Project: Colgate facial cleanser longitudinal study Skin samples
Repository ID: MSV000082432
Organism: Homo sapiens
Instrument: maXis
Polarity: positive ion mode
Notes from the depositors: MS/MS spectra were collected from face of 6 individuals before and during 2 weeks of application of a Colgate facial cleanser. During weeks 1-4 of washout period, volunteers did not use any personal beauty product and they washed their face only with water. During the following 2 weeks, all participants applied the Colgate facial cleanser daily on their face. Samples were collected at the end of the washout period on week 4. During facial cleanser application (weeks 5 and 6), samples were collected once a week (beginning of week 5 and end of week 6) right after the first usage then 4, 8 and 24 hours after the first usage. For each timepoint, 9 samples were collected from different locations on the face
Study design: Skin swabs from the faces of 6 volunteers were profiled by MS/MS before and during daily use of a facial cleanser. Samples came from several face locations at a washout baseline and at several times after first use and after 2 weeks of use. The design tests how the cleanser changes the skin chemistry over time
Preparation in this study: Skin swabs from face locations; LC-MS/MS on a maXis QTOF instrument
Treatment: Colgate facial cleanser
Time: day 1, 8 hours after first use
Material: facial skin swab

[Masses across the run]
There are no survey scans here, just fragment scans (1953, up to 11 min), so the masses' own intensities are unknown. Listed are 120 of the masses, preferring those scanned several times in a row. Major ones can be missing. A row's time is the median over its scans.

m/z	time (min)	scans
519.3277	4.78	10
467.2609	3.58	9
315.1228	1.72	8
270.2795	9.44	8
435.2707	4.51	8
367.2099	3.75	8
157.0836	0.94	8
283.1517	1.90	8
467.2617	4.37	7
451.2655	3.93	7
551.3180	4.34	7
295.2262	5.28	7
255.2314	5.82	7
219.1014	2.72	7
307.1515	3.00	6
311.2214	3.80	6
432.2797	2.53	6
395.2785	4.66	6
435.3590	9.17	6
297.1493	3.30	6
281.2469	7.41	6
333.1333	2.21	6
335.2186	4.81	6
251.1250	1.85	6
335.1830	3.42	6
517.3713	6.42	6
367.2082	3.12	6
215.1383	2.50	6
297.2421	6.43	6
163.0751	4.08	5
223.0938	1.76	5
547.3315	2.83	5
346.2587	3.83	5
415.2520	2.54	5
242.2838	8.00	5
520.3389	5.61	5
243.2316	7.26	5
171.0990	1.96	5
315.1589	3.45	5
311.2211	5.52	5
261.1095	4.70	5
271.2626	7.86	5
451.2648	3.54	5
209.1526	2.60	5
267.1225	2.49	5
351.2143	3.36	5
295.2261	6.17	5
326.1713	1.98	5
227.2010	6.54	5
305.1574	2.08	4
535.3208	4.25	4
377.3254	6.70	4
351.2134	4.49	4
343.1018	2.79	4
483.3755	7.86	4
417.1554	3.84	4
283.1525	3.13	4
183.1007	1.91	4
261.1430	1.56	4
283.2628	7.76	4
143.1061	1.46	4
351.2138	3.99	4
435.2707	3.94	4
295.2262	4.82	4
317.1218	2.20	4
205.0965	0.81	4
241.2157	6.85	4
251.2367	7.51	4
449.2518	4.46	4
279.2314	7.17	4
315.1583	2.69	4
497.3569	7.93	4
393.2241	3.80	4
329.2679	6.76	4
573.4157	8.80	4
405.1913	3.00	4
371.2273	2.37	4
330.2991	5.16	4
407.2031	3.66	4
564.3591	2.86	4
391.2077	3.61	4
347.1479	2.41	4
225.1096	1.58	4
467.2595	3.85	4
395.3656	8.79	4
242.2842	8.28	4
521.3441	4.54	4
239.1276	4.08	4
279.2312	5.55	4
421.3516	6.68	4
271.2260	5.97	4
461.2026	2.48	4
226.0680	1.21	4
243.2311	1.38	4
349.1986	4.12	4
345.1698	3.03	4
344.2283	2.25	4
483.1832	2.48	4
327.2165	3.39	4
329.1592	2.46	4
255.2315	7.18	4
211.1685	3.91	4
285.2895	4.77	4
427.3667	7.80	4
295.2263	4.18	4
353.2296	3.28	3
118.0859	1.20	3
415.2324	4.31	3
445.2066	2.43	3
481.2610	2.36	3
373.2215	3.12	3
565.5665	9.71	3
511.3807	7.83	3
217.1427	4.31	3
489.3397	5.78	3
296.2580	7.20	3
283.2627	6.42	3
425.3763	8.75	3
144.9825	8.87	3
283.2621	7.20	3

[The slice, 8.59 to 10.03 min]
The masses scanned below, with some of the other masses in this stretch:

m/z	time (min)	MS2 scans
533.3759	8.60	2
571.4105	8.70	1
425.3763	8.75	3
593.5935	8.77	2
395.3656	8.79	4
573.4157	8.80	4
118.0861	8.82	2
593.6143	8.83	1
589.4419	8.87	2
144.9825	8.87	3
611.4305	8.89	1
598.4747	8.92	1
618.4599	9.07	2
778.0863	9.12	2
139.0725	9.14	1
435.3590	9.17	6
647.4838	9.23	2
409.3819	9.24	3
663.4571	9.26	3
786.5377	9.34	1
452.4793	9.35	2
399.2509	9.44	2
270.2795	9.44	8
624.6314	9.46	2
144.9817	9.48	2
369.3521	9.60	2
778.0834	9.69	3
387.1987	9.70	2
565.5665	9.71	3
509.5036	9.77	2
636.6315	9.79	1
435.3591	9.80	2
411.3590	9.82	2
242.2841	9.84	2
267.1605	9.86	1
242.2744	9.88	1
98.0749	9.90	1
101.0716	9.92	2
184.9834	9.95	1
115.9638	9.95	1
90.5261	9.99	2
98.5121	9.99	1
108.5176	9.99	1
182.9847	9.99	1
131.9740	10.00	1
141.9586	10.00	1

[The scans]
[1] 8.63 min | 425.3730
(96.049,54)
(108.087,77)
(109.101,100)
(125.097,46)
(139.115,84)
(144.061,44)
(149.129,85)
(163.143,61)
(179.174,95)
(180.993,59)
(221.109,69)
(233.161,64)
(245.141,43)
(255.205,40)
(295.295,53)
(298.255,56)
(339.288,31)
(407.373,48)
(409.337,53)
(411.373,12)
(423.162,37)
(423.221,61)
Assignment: Ion formula probably C30H49O+. A better scan would help confirm this.

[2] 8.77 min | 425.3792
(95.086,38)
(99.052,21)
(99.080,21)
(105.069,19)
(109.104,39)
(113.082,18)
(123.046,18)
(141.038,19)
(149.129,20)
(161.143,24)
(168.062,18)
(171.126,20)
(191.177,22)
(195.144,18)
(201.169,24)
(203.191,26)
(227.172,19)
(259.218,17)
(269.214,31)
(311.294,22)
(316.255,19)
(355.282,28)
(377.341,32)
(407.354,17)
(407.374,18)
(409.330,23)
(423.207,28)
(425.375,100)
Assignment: Composition C30H49O+; not identified further. A better scan would help confirm this. Much of the strong signal is not assigned to this ion.

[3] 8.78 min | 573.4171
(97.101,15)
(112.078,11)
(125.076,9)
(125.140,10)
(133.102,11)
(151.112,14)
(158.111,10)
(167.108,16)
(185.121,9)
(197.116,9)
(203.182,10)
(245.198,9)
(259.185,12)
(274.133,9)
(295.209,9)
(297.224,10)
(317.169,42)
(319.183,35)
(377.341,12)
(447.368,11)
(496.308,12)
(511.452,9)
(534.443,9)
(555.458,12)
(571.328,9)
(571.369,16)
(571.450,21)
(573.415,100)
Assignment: Ion formula probably C35H57O6+. A better scan would help confirm this.

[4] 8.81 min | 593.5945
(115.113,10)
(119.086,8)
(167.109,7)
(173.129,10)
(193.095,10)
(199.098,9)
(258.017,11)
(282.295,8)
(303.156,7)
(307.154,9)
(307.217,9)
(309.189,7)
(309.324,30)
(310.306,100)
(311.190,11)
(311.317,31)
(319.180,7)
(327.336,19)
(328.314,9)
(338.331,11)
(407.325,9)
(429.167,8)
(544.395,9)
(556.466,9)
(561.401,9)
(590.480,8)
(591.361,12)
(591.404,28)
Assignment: Likely formula C38H76N2O2 ([M+H]+, ion C38H77N2O2+).

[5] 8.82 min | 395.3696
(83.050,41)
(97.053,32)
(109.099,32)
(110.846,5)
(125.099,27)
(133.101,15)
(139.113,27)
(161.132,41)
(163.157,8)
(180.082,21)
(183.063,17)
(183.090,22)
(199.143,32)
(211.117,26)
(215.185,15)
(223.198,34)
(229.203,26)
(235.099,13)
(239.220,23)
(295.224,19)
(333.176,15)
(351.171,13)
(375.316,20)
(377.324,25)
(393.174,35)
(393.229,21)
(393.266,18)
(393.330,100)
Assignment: Ion formula probably C29H47+. A better scan would help confirm this. Much of the strong signal is not assigned to this ion.

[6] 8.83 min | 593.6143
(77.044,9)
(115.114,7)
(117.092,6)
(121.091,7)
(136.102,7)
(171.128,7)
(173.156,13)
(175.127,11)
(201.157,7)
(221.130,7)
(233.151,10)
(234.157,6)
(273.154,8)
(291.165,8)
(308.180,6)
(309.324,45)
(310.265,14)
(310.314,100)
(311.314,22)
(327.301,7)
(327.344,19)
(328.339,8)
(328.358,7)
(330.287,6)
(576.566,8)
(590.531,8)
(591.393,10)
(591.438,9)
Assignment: By mass alone: 117.092 C6H13O2+. No confident formula. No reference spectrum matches.

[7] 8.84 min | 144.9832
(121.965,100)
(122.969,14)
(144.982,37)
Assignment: Ion formula probably C5H2N2NaS+. A better scan would help confirm this. Much of the strong signal is not assigned to this ion.

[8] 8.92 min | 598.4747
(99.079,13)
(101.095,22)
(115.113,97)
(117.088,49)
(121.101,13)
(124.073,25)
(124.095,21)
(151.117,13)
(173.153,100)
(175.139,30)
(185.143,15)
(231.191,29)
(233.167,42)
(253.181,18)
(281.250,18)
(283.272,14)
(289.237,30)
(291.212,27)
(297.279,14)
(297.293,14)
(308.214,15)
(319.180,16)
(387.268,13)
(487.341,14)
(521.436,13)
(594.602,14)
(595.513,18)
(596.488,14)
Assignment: By mass alone: 121.101 C9H13+, 115.113 C7H15O+. No confident formula. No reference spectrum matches.

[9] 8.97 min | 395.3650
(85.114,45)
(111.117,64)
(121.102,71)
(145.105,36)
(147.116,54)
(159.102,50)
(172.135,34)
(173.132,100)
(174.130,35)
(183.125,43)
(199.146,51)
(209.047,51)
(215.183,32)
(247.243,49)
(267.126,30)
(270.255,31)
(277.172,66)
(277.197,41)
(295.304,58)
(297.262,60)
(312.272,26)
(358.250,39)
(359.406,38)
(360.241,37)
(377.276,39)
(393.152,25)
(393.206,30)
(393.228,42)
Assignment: Ion formula probably C29H47+. A better scan would help confirm this. Much of the strong signal is not assigned to this ion.

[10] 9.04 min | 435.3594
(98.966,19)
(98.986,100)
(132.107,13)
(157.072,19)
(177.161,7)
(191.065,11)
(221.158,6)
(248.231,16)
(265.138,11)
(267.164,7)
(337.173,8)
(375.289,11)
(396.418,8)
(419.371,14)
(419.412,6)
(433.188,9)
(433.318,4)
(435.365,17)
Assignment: Ion formula probably C24H52O4P+. Much of the strong signal is not assigned to this ion.

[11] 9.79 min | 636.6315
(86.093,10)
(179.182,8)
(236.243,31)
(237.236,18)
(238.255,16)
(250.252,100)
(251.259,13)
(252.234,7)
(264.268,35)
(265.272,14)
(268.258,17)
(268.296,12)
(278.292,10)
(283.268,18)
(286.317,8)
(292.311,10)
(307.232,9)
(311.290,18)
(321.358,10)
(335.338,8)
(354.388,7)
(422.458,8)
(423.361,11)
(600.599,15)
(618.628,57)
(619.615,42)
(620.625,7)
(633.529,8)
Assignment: Probably Cer 41:1;O2, C41H81NO3, as [M+H]+.

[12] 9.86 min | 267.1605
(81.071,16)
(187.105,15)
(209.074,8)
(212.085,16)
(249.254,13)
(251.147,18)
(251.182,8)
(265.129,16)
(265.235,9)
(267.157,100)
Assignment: Ion formula probably C15H23O4+. A better scan would help confirm this.

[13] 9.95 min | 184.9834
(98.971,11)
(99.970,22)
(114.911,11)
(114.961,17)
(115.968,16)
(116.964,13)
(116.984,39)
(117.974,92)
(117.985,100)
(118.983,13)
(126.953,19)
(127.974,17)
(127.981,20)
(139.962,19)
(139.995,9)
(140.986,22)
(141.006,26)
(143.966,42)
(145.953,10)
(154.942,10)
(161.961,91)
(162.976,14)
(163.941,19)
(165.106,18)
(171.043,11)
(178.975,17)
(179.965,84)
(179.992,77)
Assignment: Likely inorganic or metal-containing ion. A better scan would help confirm this.

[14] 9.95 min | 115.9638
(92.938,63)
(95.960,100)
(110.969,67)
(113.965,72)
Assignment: Likely inorganic or metal-containing ion. A better scan would help confirm this.

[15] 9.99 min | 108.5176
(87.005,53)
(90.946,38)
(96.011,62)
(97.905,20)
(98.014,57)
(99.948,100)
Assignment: Likely inorganic or metal-containing ion. A better scan would help confirm this.

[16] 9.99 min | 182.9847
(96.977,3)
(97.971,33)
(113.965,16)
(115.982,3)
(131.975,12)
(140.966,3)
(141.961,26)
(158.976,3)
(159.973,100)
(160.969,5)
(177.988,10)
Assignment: Likely inorganic or metal-containing ion.

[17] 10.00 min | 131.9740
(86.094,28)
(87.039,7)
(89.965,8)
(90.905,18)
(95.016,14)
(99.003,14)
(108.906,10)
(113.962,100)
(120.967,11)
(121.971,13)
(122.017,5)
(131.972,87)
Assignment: Likely inorganic or metal-containing ion.

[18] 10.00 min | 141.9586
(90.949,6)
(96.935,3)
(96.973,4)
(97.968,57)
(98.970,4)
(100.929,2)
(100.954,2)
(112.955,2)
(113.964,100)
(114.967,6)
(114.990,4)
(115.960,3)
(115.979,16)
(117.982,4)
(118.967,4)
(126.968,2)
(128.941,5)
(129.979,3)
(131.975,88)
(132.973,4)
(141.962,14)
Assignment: Likely inorganic or metal-containing ion.

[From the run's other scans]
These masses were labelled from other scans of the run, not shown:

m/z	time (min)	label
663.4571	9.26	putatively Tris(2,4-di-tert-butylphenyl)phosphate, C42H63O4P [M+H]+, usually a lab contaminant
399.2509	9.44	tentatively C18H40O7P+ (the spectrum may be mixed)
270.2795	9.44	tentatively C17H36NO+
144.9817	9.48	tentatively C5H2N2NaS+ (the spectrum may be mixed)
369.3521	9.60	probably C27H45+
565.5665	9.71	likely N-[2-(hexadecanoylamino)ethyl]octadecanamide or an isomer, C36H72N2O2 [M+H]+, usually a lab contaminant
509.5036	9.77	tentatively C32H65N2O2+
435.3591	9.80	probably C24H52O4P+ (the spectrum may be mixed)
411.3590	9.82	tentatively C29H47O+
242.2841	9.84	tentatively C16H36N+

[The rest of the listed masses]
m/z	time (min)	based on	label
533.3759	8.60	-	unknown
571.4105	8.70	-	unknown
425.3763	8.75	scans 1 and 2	tentatively C30H49O+
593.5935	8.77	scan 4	probably C38H76N2O2 [M+H]+
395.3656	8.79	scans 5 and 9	tentatively C29H47+ (the spectrum may be mixed)
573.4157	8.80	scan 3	tentatively C35H57O6+
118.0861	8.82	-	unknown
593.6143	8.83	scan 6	unknown
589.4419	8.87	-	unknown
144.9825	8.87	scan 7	tentatively C5H2N2NaS+ (the spectrum may be mixed)
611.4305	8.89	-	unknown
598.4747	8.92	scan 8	unknown
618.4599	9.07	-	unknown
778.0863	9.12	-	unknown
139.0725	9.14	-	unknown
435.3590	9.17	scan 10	tentatively C24H52O4P+ (the spectrum may be mixed)
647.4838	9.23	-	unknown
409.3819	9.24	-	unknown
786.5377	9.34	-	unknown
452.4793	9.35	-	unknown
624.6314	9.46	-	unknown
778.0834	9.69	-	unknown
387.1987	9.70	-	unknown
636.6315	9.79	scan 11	likely Cer 41:1;O2, C41H81NO3 [M+H]+
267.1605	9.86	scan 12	tentatively C15H23O4+
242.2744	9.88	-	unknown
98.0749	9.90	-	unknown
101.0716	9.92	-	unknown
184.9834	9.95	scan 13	probably an inorganic or metal-containing ion
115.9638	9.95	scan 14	probably an inorganic or metal-containing ion
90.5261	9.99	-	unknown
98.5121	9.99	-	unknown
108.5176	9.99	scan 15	probably an inorganic or metal-containing ion
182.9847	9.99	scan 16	probably an inorganic or metal-containing ion
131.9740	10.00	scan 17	probably an inorganic or metal-containing ion
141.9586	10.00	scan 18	probably an inorganic or metal-containing ion